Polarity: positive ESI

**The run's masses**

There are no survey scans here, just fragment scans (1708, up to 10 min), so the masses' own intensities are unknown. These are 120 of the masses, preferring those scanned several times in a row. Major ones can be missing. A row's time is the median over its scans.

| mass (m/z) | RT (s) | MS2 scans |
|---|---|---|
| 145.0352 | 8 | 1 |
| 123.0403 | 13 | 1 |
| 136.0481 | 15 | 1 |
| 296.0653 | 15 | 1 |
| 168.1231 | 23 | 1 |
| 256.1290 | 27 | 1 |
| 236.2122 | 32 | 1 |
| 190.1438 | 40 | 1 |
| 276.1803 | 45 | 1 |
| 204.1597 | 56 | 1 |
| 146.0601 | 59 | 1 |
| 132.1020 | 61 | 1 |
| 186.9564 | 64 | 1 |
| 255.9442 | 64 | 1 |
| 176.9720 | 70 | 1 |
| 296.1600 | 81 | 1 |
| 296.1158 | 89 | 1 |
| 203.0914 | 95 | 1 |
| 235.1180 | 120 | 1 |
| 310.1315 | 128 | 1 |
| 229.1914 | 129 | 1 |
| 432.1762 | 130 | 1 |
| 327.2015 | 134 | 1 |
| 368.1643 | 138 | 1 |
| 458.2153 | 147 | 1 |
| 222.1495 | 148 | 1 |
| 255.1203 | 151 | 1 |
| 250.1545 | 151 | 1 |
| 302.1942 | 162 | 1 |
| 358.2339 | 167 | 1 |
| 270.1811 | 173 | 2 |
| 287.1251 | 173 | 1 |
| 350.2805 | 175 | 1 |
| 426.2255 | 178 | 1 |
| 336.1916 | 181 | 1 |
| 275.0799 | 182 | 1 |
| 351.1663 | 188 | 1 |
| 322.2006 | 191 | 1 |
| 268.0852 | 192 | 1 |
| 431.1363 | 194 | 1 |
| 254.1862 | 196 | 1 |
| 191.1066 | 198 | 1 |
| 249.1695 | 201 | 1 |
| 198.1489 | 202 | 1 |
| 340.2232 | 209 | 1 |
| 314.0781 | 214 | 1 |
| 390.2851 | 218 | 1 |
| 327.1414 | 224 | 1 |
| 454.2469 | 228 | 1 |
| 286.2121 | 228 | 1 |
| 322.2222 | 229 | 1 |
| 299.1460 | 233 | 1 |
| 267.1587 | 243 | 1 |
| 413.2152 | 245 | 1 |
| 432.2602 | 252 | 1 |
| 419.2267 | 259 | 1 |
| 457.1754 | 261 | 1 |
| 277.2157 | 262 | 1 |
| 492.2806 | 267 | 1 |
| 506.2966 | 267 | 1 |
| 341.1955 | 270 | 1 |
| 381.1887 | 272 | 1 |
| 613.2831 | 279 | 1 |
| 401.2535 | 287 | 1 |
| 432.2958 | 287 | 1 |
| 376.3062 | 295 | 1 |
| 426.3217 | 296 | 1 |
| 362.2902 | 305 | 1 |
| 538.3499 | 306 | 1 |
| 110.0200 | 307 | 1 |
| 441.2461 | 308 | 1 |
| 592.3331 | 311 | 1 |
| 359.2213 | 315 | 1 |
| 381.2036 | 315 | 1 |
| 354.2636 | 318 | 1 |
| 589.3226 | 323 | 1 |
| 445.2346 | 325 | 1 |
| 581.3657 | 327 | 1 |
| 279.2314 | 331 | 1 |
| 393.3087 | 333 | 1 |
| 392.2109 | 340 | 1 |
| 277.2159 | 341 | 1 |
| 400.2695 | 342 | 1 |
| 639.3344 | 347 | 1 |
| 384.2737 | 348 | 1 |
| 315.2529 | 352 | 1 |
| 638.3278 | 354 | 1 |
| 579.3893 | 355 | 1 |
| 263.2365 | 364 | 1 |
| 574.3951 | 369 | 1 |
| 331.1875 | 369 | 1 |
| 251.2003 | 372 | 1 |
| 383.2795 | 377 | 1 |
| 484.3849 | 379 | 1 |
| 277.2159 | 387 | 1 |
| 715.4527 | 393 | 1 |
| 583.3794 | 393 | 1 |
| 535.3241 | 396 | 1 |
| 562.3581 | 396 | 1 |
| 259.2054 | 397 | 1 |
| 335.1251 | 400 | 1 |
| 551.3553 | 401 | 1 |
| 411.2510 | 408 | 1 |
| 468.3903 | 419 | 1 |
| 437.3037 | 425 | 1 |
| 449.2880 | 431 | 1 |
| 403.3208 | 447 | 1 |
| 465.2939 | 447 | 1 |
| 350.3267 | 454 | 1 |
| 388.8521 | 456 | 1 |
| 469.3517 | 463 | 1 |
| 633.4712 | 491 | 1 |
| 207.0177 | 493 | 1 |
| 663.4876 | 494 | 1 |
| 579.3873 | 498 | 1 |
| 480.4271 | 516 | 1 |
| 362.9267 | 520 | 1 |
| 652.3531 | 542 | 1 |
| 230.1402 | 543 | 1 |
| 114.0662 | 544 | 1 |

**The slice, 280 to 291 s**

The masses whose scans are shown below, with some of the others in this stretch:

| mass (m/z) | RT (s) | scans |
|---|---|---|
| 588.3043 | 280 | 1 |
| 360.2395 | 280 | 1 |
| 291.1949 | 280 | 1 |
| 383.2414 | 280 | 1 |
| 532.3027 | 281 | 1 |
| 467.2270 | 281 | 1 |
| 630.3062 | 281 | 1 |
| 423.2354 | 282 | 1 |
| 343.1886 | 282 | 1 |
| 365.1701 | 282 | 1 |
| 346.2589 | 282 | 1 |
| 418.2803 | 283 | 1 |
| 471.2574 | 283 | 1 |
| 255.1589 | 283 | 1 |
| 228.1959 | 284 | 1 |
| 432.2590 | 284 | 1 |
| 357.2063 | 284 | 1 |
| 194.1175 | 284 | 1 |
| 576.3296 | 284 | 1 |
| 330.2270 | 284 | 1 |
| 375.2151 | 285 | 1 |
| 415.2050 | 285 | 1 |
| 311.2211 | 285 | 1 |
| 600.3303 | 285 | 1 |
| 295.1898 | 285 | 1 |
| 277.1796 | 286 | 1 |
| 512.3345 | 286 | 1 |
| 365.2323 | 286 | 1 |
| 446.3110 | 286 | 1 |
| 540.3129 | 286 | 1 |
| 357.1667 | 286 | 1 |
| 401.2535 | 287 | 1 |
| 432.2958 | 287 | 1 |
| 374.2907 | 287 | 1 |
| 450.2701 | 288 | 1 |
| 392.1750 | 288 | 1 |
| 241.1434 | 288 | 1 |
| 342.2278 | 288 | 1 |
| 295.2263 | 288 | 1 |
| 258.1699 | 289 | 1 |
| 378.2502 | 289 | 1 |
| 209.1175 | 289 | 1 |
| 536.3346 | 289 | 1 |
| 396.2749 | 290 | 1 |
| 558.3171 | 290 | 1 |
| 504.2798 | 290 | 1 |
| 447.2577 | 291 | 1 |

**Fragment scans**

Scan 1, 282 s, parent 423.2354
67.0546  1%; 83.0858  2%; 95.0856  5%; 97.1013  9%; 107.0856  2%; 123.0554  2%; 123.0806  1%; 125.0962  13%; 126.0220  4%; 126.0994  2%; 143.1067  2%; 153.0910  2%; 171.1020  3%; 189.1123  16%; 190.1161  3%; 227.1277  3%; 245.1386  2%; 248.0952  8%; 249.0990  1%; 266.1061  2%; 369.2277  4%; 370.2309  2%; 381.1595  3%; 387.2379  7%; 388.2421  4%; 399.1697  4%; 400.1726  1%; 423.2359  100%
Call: Tentatively the lipid MG 18:3;O3 (C21H36O7, [M+Na]+). This ion alone may not settle the call. Estimated probability 0.52.

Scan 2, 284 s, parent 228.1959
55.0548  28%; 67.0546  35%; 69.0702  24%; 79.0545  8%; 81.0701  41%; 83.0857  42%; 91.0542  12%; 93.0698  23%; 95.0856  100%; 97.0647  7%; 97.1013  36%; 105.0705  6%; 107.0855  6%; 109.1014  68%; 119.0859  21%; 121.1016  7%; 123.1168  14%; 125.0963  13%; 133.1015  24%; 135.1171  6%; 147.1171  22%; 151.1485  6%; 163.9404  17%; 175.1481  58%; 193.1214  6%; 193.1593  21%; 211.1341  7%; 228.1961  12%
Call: Fragment formulas: 175.1481 C13H19+, 109.1014 C8H13+, 95.0856 C7H11+, 83.0857 C6H11+. The ion is C13H26NO2+. Estimated probability 1.00. Class: Fatty Acyls.

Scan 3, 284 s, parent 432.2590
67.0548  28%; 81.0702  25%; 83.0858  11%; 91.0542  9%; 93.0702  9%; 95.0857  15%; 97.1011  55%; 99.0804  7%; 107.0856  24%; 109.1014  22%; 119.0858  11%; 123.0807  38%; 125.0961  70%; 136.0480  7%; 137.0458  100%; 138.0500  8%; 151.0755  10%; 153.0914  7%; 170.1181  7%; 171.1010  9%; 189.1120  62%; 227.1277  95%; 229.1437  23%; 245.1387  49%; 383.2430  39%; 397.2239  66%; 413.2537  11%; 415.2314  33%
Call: Losses from the precursor: NH3 to 415.2314, H2O + NH3 to 397.2239. Fragment formulas: 227.1277 C12H19O4+, 125.0961 C8H13O+. Ion formula probably C21H38NO8+. Estimated probability 0.53.

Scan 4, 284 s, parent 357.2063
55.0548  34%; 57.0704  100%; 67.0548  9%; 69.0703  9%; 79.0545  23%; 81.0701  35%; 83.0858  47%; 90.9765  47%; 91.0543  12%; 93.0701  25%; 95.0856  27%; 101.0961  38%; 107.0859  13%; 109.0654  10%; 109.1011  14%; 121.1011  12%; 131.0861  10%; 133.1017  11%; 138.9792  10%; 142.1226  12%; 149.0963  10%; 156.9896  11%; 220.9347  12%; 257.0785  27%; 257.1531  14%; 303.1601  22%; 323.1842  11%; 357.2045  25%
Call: Fragments: 101.0961 C6H13O+, 83.0858 C6H11+, 57.0704 C4H9+. Ion formula probably C22H29O4+. Estimated probability 0.68.

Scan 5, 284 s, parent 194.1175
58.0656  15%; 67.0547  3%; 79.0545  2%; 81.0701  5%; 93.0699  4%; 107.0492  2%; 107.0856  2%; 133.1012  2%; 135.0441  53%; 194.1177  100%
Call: Fragment formulas: 135.0441 C8H7O2+, 93.0699 C7H9+, 81.0701 C6H9+, 58.0656 C3H8N+. The ion is C11H16NO2+. Estimated probability 1.00.

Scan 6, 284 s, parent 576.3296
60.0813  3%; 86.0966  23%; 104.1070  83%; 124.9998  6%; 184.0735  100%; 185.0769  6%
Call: Peaks explained: 184.0735 C5H15NO4P+, 104.1070 C5H14NO+, 86.0966 C5H12N+. C28H51NO9P+; most likely C28H50NO9P as [M+H]+. No structure assigned. Estimated probability 0.98. Class: Glycerophospholipids.

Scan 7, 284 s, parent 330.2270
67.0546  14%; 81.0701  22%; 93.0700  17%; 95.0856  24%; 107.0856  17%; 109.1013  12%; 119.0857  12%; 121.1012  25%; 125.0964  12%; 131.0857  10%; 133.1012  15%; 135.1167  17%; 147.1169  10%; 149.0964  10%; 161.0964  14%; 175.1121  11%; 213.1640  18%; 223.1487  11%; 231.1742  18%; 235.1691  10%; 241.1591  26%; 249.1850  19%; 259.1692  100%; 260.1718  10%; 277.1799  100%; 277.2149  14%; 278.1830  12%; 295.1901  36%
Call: Fragments: 277.1799 C17H25O3+, 259.1692 C17H23O2+. C17H32NO5+; most likely C17H28O5 as [M+NH4]+. No structure assigned. Estimated probability 0.88.

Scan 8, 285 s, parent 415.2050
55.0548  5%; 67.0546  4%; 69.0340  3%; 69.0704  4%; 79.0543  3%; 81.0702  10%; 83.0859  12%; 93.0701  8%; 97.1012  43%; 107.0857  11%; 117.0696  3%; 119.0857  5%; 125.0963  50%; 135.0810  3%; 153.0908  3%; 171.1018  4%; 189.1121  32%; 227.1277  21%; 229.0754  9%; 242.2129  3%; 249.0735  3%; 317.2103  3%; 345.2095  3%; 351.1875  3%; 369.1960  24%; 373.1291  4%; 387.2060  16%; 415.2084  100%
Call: By mass alone: 125.0963 C8H13O+, 107.0857 C8H11+, 97.1012 C7H13+, 83.0859 C6H11+, 81.0702 C6H9+.

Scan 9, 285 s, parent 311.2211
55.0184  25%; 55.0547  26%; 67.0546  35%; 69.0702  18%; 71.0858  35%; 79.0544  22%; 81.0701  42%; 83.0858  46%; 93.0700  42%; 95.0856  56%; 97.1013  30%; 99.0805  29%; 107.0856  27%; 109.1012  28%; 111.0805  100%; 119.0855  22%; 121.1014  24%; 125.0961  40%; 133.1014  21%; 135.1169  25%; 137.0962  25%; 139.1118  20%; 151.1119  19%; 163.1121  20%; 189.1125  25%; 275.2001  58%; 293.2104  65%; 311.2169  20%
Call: Fragment formulas: 293.2104 C18H29O3+, 275.2001 C18H27O2+, 111.0805 C7H11O+, 95.0856 C7H11+. The ion is C18H31O4+. Estimated probability 1.00. Class: Fatty Acyls.

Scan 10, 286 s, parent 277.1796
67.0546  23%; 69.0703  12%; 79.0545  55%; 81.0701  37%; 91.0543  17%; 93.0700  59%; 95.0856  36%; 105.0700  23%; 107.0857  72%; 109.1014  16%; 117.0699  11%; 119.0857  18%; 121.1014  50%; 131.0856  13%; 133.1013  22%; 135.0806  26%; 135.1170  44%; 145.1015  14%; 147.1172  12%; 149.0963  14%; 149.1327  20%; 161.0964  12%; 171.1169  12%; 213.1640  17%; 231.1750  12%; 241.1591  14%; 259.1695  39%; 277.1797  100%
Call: Comes out with scan 7, and together they fit one molecule, C17H28O5, as [M+NH4]+ there and [M+H-2H2O]+ here. The ion is then C17H25O3+.

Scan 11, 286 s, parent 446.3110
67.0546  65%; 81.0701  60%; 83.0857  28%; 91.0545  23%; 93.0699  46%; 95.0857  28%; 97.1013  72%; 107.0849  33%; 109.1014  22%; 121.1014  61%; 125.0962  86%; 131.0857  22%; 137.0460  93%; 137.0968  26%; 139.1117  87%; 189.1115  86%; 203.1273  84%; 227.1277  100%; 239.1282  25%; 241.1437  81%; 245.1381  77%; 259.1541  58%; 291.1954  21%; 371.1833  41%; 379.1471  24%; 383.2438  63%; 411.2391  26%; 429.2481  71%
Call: Ion formula probably C23H44NO7+. This ion alone may not settle the call. Estimated probability 0.69.

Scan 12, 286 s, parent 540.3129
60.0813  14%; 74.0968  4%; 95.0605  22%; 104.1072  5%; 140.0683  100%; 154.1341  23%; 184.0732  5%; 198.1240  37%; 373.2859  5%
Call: By mass alone: 95.0605 C5H7N2+, 60.0813 C3H10N+.

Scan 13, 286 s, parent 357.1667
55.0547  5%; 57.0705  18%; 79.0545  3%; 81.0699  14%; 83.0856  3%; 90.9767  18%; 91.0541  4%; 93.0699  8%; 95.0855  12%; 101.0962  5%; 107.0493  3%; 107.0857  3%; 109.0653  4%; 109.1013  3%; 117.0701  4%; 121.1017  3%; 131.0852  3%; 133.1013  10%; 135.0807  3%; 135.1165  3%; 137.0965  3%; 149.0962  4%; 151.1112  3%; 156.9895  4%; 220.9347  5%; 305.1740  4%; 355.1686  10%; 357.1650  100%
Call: By mass alone: 133.1013 C10H13+, 95.0855 C7H11+, 93.0699 C7H9+, 81.0699 C6H9+, 57.0705 C4H9+.

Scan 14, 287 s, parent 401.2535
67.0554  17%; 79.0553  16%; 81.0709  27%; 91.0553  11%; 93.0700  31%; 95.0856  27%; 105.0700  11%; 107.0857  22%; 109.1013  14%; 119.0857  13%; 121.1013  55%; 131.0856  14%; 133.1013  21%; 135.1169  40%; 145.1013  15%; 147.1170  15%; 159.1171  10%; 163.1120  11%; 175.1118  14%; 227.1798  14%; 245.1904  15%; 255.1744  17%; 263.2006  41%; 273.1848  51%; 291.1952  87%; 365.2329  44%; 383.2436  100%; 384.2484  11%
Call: Comes out with scan 1, and together they fit one molecule, C21H36O7, as [M+Na]+ there and [M+H]+ here. So this ion is probably C21H37O7+.

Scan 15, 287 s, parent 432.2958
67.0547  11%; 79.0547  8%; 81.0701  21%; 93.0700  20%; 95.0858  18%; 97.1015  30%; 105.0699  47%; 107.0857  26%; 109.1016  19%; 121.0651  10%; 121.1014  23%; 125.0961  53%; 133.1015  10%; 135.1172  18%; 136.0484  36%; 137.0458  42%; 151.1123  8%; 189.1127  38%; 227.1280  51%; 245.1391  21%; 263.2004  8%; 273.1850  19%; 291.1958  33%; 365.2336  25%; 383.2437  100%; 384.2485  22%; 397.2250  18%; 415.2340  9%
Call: By mass alone: 121.1014 C9H13+, 107.0857 C8H11+, 105.0699 C8H9+, 97.1015 C7H13+, 81.0701 C6H9+.

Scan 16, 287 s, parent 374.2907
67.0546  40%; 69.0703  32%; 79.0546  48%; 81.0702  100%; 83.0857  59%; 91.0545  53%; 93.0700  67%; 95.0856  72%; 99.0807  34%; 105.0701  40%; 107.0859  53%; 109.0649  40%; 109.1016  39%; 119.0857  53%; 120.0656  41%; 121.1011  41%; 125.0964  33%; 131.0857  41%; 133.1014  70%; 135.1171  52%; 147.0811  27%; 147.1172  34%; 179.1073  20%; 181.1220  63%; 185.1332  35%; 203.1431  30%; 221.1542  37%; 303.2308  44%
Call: Peaks explained: 95.0856 C7H11+, 81.0702 C6H9+. The ion is C20H40NO5+. Estimated probability 1.00.

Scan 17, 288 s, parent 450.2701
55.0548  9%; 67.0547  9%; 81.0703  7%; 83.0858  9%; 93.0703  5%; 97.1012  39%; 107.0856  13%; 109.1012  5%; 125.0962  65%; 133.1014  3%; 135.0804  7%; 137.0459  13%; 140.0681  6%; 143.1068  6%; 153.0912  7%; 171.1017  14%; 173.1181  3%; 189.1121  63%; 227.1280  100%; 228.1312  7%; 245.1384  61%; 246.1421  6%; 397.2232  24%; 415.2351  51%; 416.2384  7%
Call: Assigned ions: 245.1384 C12H21O5+, 227.1280 C12H19O4+, 189.1121 C9H17O4+, 125.0962 C8H13O+. Ion formula probably C21H40NO9+.

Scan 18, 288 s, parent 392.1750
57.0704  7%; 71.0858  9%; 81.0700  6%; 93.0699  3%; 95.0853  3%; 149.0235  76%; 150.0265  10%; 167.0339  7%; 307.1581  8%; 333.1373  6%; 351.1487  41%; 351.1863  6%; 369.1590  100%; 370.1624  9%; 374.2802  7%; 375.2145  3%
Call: By mass alone: 81.0700 C6H9+, 71.0858 C5H11+, 57.0704 C4H9+.

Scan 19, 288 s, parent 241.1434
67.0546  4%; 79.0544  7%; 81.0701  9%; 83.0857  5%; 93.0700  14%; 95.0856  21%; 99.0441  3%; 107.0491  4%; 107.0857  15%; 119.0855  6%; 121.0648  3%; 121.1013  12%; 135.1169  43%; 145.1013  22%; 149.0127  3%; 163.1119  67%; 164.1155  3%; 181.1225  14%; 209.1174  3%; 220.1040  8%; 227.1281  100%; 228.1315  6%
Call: Assigned ions: 227.1281 C12H19O4+, 163.1119 C11H15O+, 145.1013 C11H13+, 135.1169 C10H15+, 107.0857 C8H11+, 95.0856 C7H11+. C13H21O4+; most likely C13H20O4 as [M+H]+. No structure assigned. Estimated probability 0.99.

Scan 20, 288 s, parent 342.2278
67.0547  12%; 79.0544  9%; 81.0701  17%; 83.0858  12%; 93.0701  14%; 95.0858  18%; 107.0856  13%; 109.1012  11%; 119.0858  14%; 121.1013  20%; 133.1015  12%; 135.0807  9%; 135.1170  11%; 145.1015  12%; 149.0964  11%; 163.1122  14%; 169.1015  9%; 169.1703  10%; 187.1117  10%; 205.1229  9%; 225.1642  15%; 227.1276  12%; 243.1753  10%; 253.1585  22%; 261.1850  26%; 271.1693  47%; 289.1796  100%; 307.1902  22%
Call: Assigned product ions: 289.1796 C18H25O3+, 271.1693 C18H23O2+, 261.1850 C17H25O2+, 253.1585 C18H21O+. C18H32NO5+; most likely C18H28O5 as [M+NH4]+. No structure assigned. Estimated probability 0.96.

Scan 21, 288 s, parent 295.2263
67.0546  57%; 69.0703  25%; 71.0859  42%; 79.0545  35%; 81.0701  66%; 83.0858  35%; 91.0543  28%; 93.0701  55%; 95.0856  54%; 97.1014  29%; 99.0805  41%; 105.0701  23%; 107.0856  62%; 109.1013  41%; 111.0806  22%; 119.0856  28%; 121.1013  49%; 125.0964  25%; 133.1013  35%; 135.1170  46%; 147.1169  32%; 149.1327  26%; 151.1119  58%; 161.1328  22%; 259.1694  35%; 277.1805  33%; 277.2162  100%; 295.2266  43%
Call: Fragment formulas: 277.2162 C18H29O2+, 151.1119 C10H15O+, 107.0856 C8H11+, 81.0701 C6H9+. The ion is C18H31O3+. Estimated probability 1.00.

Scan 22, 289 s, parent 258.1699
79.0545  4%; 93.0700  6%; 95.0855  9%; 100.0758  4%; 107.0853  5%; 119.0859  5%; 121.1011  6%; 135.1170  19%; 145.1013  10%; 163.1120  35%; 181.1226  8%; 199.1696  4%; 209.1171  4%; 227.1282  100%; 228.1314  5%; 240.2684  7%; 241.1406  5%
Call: Elutes with scan 19, and the two masses fit one molecule, C13H20O4, as [M+H]+ there and [M+NH4]+ here. That would make the ion C13H24NO4+.

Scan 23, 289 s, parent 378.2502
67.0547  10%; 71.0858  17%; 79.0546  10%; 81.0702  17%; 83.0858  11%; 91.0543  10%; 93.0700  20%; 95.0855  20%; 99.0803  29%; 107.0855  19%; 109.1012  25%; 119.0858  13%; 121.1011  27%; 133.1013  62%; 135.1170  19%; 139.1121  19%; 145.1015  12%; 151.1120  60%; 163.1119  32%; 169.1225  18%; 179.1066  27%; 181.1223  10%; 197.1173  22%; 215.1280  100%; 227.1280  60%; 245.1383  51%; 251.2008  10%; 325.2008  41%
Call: By mass alone: 163.1119 C11H15O+, 151.1120 C10H15O+, 133.1013 C10H13+, 121.1011 C9H13+, 109.1012 C8H13+. Ranked ion formulas (unconfirmed): C18H36NO7+, score 0.31.

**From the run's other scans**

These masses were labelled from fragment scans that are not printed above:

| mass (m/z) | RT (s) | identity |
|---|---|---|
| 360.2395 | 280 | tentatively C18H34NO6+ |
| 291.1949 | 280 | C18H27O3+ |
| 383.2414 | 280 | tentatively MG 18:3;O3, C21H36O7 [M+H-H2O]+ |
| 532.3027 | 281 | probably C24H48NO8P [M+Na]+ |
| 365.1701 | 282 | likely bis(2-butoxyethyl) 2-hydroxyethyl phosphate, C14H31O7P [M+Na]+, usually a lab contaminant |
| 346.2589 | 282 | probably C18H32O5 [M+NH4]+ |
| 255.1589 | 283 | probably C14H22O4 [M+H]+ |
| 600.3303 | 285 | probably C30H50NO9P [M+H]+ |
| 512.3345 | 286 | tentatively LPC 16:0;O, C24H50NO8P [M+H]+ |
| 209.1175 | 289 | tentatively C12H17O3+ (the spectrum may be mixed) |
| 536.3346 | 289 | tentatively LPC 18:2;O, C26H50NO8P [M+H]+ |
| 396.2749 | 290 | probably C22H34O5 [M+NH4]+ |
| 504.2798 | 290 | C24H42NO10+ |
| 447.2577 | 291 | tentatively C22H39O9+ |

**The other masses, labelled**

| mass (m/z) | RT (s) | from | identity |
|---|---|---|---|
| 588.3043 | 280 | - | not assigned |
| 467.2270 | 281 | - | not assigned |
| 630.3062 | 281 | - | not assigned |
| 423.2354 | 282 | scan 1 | tentatively MG 18:3;O3, C21H36O7 [M+Na]+ |
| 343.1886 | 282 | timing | probably [M+H]+ of the molecule that gives 365.1701 (likely bis(2-butoxyethyl) 2-hydroxyethyl phosphate), usually a lab contaminant |
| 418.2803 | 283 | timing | probably [M+NH4]+ of the molecule that gives 423.2354 (tentatively MG 18:3;O3) |
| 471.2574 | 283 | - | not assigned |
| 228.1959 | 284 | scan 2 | C13H26NO2+ |
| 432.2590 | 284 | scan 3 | tentatively C21H38NO8+ |
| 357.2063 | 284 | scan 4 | tentatively C22H29O4+ |
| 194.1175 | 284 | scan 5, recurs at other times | C11H16NO2+ (perhaps background, or a peak's tail) |
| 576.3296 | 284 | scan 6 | probably C28H50NO9P [M+H]+ |
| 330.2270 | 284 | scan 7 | probably C17H28O5 [M+NH4]+ |
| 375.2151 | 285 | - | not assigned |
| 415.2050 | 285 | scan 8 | not assigned |
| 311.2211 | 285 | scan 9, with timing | probably [M+H-H2O]+ of the molecule that gives 346.2589 (C18H32O5) |
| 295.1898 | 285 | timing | probably [M+H-H2O]+ of the molecule that gives 330.2270 (C17H28O5) |
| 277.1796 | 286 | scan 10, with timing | probably [M+H-2H2O]+ of the molecule that gives 330.2270 (C17H28O5) |
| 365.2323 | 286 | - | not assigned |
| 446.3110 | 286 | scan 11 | tentatively C23H44NO7+ |
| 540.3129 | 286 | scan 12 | not assigned |
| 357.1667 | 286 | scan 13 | not assigned |
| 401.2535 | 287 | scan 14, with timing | probably [M+H]+ of the molecule that gives 423.2354 (tentatively MG 18:3;O3) |
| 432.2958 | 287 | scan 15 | not assigned |
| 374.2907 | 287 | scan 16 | C20H40NO5+ |
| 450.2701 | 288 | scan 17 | tentatively C21H40NO9+ |
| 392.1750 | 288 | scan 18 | not assigned |
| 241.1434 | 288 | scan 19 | probably C13H20O4 [M+H]+ |
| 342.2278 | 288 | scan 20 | probably C18H28O5 [M+NH4]+ |
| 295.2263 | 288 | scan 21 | C18H31O3+ |
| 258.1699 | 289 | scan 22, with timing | probably [M+NH4]+ of the molecule that gives 241.1434 (C13H20O4) |
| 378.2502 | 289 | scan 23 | not assigned |
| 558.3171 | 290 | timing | probably [M+Na]+ of the molecule that gives 536.3346 (tentatively LPC 18:2;O) |

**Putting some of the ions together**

- At 282 s, 3 masses probably come from one molecule, tentatively MG 18:3;O3 (C21H36O7): 423.2354 [M+Na]+, 401.2535 [M+H]+ and 418.2803 [M+NH4]+.
- At 282 s, 2 masses probably come from one molecule, likely bis(2-butoxyethyl) 2-hydroxyethyl phosphate (C14H31O7P), usually a lab contaminant: 365.1701 [M+Na]+ and 343.1886 [M+H]+.
- At 282 s, 2 masses probably come from one molecule, C18H32O5: 346.2589 [M+NH4]+ and 311.2211 [M+H-H2O]+.
- At 284 s, 3 masses probably come from one molecule, C17H28O5: 330.2270 [M+NH4]+, 295.1898 [M+H-H2O]+ and 277.1796 [M+H-2H2O]+.
- At 288 s, 2 masses probably come from one molecule, C13H20O4: 241.1434 [M+H]+ and 258.1699 [M+NH4]+.
- At 289 s, 2 masses probably come from one molecule, tentatively LPC 18:2;O (C26H50NO8P): 536.3346 [M+H]+ and 558.3171 [M+Na]+.